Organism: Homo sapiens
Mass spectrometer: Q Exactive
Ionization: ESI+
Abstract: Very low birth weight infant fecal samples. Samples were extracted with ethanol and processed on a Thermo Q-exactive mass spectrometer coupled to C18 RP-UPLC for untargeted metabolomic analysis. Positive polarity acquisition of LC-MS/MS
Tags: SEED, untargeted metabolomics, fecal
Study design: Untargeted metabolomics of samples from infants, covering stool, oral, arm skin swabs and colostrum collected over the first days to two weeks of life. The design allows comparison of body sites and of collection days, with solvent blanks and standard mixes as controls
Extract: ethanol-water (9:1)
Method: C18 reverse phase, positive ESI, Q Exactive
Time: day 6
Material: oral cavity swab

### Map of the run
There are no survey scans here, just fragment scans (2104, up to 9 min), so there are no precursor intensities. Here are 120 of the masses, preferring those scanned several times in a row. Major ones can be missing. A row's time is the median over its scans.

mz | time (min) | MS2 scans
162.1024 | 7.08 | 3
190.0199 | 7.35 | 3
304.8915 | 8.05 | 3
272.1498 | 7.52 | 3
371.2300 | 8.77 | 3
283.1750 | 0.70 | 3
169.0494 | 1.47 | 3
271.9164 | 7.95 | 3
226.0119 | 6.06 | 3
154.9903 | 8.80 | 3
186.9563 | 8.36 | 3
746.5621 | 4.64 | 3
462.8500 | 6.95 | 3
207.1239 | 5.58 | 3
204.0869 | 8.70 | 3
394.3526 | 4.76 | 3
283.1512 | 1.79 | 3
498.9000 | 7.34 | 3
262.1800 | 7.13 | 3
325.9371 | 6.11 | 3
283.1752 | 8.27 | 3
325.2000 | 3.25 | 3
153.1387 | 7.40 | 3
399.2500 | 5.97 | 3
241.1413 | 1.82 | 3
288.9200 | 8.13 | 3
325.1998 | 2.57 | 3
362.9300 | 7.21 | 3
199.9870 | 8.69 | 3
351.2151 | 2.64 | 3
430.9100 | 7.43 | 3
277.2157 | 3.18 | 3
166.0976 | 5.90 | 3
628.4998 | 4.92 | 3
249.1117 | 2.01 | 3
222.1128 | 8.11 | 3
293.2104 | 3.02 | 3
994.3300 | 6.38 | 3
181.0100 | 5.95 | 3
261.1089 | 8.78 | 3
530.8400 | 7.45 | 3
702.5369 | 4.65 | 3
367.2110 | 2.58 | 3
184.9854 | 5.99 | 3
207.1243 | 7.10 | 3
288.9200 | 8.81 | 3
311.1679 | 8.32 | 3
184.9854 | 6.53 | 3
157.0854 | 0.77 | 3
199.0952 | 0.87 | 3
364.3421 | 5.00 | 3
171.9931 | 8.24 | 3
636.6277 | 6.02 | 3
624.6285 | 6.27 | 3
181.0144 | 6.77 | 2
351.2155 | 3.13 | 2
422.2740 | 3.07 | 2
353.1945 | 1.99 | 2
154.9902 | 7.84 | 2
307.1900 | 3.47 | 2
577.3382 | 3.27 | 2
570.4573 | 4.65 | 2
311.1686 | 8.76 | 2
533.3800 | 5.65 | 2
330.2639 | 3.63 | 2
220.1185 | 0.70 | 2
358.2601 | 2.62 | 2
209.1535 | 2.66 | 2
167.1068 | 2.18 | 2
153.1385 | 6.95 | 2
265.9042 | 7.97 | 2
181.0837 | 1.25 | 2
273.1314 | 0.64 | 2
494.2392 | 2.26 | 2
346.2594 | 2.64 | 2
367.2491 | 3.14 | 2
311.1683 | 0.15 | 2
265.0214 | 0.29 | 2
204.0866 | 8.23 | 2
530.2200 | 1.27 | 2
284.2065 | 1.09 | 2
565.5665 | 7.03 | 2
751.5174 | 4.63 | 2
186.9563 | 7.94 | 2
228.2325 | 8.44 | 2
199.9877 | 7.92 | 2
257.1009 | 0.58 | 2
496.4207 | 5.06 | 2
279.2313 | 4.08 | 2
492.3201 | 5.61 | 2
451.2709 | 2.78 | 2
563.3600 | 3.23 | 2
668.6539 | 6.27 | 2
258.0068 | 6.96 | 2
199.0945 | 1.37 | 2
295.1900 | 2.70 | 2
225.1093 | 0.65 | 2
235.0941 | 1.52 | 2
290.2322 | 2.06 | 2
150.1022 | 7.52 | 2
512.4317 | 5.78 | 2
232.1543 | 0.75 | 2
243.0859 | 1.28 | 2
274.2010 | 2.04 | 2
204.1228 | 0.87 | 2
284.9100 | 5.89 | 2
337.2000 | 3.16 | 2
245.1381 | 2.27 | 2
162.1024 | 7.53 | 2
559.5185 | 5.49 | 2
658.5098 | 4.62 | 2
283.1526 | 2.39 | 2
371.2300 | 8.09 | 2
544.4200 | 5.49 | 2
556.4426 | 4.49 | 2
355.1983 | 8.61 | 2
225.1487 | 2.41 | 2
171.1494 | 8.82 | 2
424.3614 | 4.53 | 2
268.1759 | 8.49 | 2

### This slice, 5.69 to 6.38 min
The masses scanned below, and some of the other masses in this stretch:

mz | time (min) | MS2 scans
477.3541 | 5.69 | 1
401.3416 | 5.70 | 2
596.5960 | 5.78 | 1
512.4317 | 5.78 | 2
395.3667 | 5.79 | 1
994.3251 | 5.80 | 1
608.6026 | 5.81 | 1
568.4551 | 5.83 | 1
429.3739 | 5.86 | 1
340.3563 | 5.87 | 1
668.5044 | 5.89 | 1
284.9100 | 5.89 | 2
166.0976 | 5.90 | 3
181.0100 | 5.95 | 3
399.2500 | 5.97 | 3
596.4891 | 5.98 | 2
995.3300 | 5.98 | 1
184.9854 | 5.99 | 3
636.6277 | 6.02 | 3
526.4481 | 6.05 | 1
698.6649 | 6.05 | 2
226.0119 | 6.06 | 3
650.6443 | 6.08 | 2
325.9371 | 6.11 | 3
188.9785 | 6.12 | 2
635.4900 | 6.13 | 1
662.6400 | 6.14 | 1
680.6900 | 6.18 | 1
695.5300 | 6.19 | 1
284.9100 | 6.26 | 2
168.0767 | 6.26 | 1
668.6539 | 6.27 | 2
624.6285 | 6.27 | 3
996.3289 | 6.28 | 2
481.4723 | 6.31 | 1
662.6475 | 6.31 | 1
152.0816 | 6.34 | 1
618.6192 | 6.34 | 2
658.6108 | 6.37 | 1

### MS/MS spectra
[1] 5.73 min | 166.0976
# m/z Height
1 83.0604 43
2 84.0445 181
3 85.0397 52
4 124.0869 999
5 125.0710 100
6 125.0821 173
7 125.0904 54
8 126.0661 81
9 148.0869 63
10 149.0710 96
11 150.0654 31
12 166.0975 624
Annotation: Ion formula C8H12N3O+; adduct and structure open. Estimated probability 0.99.
Assigned peaks:
83.0604 C4H7N2+ (C4H5NO lost)
84.0445 C4H6NO+ (C4H6N2 lost)
85.0397 C3H5N2O+ (C5H7N lost)
124.0869 C6H10N3+ (C2H2O lost)
125.0710 C6H9N2O+ (C2H3N lost)
126.0661 C5H8N3O+ (C3H4 lost)
148.0869 C8H10N3+ (H2O lost)
149.0710 C8H9N2O+ (NH3 lost)
166.0975 C8H12N3O+ (precursor)

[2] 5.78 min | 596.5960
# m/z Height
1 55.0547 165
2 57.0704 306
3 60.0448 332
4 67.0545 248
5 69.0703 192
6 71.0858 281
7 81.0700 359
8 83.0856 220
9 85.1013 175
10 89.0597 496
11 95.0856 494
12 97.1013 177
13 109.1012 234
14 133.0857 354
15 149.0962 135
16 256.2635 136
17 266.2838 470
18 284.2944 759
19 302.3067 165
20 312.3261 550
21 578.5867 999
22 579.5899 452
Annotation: Likely formula C38H77NO3 ([M+H]+, ion C38H78NO3+). Estimated probability 0.97. Likely class: Sphingolipids.
Assigned peaks:
55.0547 C4H7+
57.0704 C4H9+
60.0448 C2H6NO+
67.0545 C5H7+
69.0703 C5H9+
71.0858 C5H11+
81.0700 C6H9+
83.0856 C6H11+
85.1013 C6H13+
95.0856 C7H11+
97.1013 C7H13+
109.1012 C8H13+
149.0962 C10H13O+
256.2635 C16H34NO+
266.2838 C18H36N+
284.2944 C18H38NO+
302.3067 C18H40NO2+
312.3261 C20H42NO+
578.5867 C38H76NO2+ (H2O lost)

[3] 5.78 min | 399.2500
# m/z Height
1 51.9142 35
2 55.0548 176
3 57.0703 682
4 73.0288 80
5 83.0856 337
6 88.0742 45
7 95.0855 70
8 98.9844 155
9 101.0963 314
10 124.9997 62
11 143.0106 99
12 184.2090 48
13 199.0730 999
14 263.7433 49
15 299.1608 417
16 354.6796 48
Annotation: Tri(butoxyethyl)phosphate, CCCCOCCOP(=O)(OCCOCCCC)OCCOCCCC; C18H39O7P, [M+H]+. No standard was run. Estimated probability 0.96. Likely class: Organic phosphoric acids and derivatives.
Assigned peaks:
55.0548 C4H7+
57.0703 C4H9+
73.0288 C3H5O2+
83.0856 C6H11+
95.0855 C7H11+
98.9844 H4O4P+
101.0963 C6H13O+
124.9997 C2H6O4P+
143.0106 C2H8O5P+
199.0730 C6H16O5P+
299.1608 C12H28O6P+
Candidates for C18H39O7P [M+H]+, with the chance of each:
Tri(butoxyethyl)phosphate, CCCCOCCOP(=O)(OCCOCCCC)OCCOCCCC, p=0.96
something else, p=0.04

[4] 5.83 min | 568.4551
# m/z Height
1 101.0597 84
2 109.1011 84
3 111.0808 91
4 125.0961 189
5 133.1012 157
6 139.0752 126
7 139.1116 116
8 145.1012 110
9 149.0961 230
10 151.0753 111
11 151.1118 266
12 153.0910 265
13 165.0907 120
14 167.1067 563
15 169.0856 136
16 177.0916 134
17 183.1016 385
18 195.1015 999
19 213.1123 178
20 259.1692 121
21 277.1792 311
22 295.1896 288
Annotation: Likely formula C33H58O6 ([M+NH4]+, ion C33H62NO6+). Estimated probability 0.98.
Assigned peaks:
101.0597 C5H9O2+
109.1011 C8H13+
111.0808 C7H11O+
125.0961 C8H13O+
133.1012 C10H13+
139.0752 C8H11O2+
139.1116 C9H15O+
145.1012 C11H13+
149.0961 C10H13O+
151.0753 C9H11O2+
151.1118 C10H15O+
153.0910 C9H13O2+
165.0907 C10H13O2+
167.1067 C10H15O2+
169.0856 C9H13O3+
177.0916 C11H13O2+
183.1016 C10H15O3+
195.1015 C11H15O3+
213.1123 C11H17O4+
259.1692 C17H23O2+
277.1792 C17H25O3+
295.1896 C17H27O4+

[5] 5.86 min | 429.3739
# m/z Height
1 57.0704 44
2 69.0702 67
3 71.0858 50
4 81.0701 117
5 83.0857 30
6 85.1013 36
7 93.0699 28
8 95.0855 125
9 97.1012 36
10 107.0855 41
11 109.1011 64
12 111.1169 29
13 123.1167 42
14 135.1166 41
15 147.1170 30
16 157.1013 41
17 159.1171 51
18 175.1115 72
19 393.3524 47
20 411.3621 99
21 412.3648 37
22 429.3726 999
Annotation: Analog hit: cholestan-6-oxo-3,5-diol (LMST01010126) | CC(C)CCCC(C)C1CCC2C3CC(=O)C4(O)CC(O)CCC4(C)C3CCC12C | [M+H-H2O]+ | delta +28.0313 | +C2H4. Ion formula C29H49O2+. The formula is firmer than the structure.
Assigned peaks:
57.0704 C4H9+
69.0702 C5H9+
71.0858 C5H11+
81.0701 C6H9+
83.0857 C6H11+
85.1013 C6H13+
93.0699 C7H9+
95.0855 C7H11+
97.1012 C7H13+
107.0855 C8H11+
109.1011 C8H13+
111.1169 C8H15+
123.1167 C9H15+
135.1166 C10H15+
147.1170 C11H15+
157.1013 C12H13+
159.1171 C12H15+
175.1115 C12H15O+
393.3524 C29H45+ (2 H2O lost)
411.3621 C29H47O+ (H2O lost)
429.3726 C29H49O2+ (precursor)

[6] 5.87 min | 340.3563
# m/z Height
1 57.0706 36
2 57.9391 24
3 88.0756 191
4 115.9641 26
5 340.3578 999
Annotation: Ion formula C22H46NO+; adduct and structure open. Estimated probability 0.94.
Assigned peaks:
57.0706 C4H9+
88.0756 C4H10NO+
340.3578 C22H46NO+ (precursor)
Candidates for C22H45NO [M+H]+, with the chance of each:
Docosanamide, CCCCCCCCCCCCCCCCCCCCCC(N)=O, p=0.28
4-octadecylmorpholine, CCCCCCCCCCCCCCCCCCN1CCOCC1, p=0.09
4-(16-methylheptadecyl)morpholine, CC(C)CCCCCCCCCCCCCCCN1CCOCC1, p=0.05
2-methyl-N-octadecylpropanamide, CCCCCCCCCCCCCCCCCCNC(=O)C(C)C, p=0.05
something else, p=0.53

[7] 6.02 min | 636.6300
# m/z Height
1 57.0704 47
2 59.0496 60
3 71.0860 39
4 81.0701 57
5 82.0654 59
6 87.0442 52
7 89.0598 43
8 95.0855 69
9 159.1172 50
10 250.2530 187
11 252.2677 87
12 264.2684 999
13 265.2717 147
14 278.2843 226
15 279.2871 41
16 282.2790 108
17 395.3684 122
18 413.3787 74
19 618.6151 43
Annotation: ceramide; Cer 18:1;O2/23:0; C41H81NO3; [M+H]+.
Assigned peaks:
57.0704 C4H9+
59.0496 C3H7O+
81.0701 C6H9+
82.0654 C5H8N+
87.0442 C4H7O2+
95.0855 C7H11+
159.1172 C12H15+
250.2530 C17H32N+
252.2677 C17H34N+
264.2684 C18H34N+
278.2843 C19H36N+
282.2790 C18H36NO+
618.6151 C41H80NO2+ (H2O lost)

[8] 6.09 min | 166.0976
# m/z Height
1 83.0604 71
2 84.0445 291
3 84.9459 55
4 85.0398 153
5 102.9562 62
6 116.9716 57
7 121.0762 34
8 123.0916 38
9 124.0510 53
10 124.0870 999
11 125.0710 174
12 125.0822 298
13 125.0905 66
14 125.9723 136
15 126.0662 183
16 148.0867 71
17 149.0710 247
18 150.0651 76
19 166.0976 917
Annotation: Ion formula C8H12N3O+; adduct and structure open. Estimated probability 1.00.
Assigned peaks:
83.0604 C4H7N2+ (C4H5NO lost)
84.0445 C4H6NO+ (C4H6N2 lost)
85.0398 C3H5N2O+ (C5H7N lost)
124.0510 C5H6N3O+ (C3H6 lost)
124.0870 C6H10N3+ (C2H2O lost)
125.0710 C6H9N2O+ (C2H3N lost)
126.0662 C5H8N3O+ (C3H4 lost)
148.0867 C8H10N3+ (H2O lost)
149.0710 C8H9N2O+ (NH3 lost)
166.0976 C8H12N3O+ (precursor)

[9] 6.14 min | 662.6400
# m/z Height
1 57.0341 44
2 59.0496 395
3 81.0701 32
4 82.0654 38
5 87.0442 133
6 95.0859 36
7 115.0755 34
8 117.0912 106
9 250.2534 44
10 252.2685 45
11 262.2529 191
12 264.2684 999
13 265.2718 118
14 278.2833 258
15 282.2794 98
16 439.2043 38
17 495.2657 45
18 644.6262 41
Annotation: Lipid Cer 43:2;O2 (C43H83NO3, [M+H]+); chains and positions are not fixed. Estimated probability 0.97.
Assigned peaks:
57.0341 C3H5O+
59.0496 C3H7O+
87.0442 C4H7O2+
117.0912 C6H13O2+
250.2534 C17H32N+
252.2685 C17H34N+
262.2529 C18H32N+
264.2684 C18H34N+
278.2833 C19H36N+
282.2794 C18H36NO+

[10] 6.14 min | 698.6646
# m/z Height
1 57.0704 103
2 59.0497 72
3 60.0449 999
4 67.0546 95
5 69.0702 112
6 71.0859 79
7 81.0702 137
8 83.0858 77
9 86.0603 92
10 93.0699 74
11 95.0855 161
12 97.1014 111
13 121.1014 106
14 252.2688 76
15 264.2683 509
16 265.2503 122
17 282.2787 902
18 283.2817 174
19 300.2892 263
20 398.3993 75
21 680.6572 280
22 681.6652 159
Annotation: Ion formula C43H88NO5+; adduct and structure open. Estimated probability 1.00. Likely class: Sphingolipids.
Assigned peaks:
57.0704 C4H9+
59.0497 C3H7O+
60.0449 C2H6NO+
67.0546 C5H7+
69.0702 C5H9+
71.0859 C5H11+
81.0702 C6H9+
83.0858 C6H11+
86.0603 C4H8NO+
93.0699 C7H9+
95.0855 C7H11+
97.1014 C7H13+
121.1014 C9H13+
252.2688 C17H34N+
264.2683 C18H34N+
282.2787 C18H36NO+
300.2892 C18H38NO2+
398.3993 C25H52NO2+
680.6572 C43H86NO4+ (H2O lost)

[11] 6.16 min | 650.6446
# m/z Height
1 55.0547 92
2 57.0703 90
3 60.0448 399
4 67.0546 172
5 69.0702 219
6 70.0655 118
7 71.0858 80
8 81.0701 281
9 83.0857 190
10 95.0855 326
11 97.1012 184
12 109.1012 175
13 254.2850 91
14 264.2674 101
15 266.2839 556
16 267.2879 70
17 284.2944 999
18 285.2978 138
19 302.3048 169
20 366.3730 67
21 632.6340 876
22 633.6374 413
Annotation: Ion formula C42H84NO3+; adduct and structure open. Estimated probability 1.00.
Assigned peaks:
55.0547 C4H7+
57.0703 C4H9+
60.0448 C2H6NO+
67.0546 C5H7+
69.0702 C5H9+
70.0655 C4H8N+
71.0858 C5H11+
81.0701 C6H9+
83.0857 C6H11+
95.0855 C7H11+
97.1012 C7H13+
109.1012 C8H13+
254.2850 C17H36N+
264.2674 C18H34N+
266.2839 C18H36N+
284.2944 C18H38NO+
302.3048 C18H40NO2+
366.3730 C24H48NO+
632.6340 C42H82NO2+ (H2O lost)

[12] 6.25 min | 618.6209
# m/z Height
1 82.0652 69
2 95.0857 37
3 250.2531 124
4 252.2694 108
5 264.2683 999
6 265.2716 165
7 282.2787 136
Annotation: ceramide; Cer 18:1;O2/23:0; C41H81NO3; [M+H-H2O]+.
Assigned peaks:
82.0652 C5H8N+
250.2531 C17H32N+
252.2694 C17H34N+
264.2683 C18H34N+
282.2787 C18H36NO+

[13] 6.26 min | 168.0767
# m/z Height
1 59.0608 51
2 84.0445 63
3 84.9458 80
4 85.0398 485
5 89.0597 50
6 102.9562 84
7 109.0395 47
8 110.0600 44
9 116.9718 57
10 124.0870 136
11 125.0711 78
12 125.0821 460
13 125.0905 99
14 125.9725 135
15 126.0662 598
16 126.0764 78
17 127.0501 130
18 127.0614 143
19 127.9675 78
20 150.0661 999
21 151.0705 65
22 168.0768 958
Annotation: Likely formula C7H9N3O2 ([M+H]+, ion C7H10N3O2+). Estimated probability 0.93.
Assigned peaks:
59.0608 C2H7N2+
84.0445 C4H6NO+ (C3H4N2O lost)
85.0398 C3H5N2O+ (C4H5NO lost)
109.0395 C5H5N2O+ (C2H5NO lost)
110.0600 C6H8NO+ (CH2N2O lost)
124.0870 C6H10N3+ (CO2 lost)
125.0711 C6H9N2O+ (HNCO lost)
126.0662 C5H8N3O+ (C2H2O lost)
127.0501 C5H7N2O2+ (C2H3N lost)
150.0661 C7H8N3O+ (H2O lost)
168.0768 C7H10N3O2+ (precursor)
Candidates for C7H9N3O2 [M+H]+, with the chance of each:
N-(6-methoxypyrimidin-4-yl)acetamide, COc1cc(NC(C)=O)ncn1, p=0.06
CC(=O)c1c(N)nc(C)[nH]c1=O (in silico), p=0.04
N-(2-methyl-6-oxo-1H-pyrimidin-4-yl)acetamide, CC(=O)Nc1cc(=O)[nH]c(C)n1 (in silico), p=0.03
something else, p=0.87

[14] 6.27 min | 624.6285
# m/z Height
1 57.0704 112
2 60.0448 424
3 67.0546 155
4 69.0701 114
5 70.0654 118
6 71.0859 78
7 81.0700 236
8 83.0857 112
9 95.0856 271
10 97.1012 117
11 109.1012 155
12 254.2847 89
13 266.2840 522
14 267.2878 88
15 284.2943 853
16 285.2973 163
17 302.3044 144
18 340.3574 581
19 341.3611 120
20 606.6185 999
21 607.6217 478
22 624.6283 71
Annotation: [M+H]+ of C40H81NO3. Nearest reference: Cer 40:0;O2; the fit is partial. Sum composition; the individual chains are not resolved. Class: ceramide.
Assigned peaks:
95.0856 C7H11+
97.1012 C7H13+
109.1012 C8H13+
254.2847 C17H36N+
266.2840 C18H36N+
284.2943 C18H38NO+
302.3044 C18H40NO2+
340.3574 C22H46NO+
606.6185 C40H80NO2+ (H2O lost)
624.6283 C40H82NO3+ (precursor)

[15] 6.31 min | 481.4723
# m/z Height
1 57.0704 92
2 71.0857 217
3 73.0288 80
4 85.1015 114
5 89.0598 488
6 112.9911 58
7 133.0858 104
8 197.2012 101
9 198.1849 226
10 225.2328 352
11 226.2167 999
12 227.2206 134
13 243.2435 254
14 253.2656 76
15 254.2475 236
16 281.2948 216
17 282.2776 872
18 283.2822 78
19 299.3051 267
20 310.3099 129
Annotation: Likely formula C30H60N2O2 ([M+H]+, ion C30H61N2O2+). Estimated probability 0.94.
Assigned peaks:
57.0704 C4H9+
71.0857 C5H11+
73.0288 C3H5O2+
85.1015 C6H13+
197.2012 C12H25N2+
198.1849 C12H24NO+
225.2328 C14H29N2+
226.2167 C14H28NO+
243.2435 C14H31N2O+
254.2475 C16H32NO+
281.2948 C18H37N2+
282.2776 C18H36NO+
299.3051 C18H39N2O+
310.3099 C20H40NO+
Candidates for C30H60N2O2 [M+H]+, with the chance of each:
CCCCCCCCCCCCCCCC(=O)NCCNC(=O)CCCCCCCCCCC (in silico), p=0.18
something else, p=0.82

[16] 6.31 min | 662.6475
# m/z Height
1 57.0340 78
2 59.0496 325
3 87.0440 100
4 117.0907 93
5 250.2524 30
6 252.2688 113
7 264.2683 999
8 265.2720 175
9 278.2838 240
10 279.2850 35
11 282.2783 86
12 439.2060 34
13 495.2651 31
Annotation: Lipid: Cer 18:1;O2/25:1 (C43H83NO3, [M+H]+). Double-bond positions are not determined.
Assigned peaks:
57.0340 C3H5O+
59.0496 C3H7O+
87.0440 C4H7O2+
117.0907 C6H13O2+
252.2688 C17H34N+
264.2683 C18H34N+
278.2838 C19H36N+
282.2783 C18H36NO+

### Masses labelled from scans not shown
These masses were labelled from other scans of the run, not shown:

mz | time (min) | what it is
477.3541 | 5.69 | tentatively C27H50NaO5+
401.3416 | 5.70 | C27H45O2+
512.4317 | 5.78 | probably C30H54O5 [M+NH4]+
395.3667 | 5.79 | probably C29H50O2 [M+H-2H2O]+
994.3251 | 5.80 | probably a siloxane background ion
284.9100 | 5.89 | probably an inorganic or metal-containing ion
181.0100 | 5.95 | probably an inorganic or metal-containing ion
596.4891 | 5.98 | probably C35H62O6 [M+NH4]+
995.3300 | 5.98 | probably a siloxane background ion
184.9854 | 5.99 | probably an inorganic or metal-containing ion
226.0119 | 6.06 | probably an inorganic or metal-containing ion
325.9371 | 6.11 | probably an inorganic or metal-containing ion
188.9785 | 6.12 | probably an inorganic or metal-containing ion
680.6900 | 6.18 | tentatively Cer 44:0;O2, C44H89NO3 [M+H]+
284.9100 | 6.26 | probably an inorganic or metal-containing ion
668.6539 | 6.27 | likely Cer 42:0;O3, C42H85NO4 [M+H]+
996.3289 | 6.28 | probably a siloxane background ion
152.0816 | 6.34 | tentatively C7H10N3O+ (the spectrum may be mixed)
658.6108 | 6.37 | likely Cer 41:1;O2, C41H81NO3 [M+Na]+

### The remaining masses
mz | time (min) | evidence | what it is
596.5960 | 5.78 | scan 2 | probably C38H77NO3 [M+H]+
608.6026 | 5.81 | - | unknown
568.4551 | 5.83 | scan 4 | probably C33H58O6 [M+NH4]+
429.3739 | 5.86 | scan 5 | C29H49O2+
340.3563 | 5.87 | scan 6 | C22H46NO+
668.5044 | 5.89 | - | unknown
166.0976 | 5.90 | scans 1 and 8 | C8H12N3O+
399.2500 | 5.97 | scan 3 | Tri(butoxyethyl)phosphate, C18H39O7P [M+H]+, usually a lab contaminant
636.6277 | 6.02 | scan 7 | Cer 18:1;O2/23:0, C41H81NO3 [M+H]+
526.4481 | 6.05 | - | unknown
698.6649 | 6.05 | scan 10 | C43H88NO5+
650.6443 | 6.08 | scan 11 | C42H84NO3+
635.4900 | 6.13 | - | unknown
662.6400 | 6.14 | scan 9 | Cer 43:2;O2, C43H83NO3 [M+H]+
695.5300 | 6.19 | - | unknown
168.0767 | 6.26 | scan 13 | probably C7H9N3O2 [M+H]+
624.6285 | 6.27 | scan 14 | tentatively Cer 40:0;O2 or an isomer, C40H81NO3 [M+H]+
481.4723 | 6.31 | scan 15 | probably C30H60N2O2 [M+H]+
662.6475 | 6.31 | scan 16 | Cer 18:1;O2/25:1, C43H83NO3 [M+H]+
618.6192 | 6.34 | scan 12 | Cer 18:1;O2/23:0, C41H81NO3 [M+H-H2O]+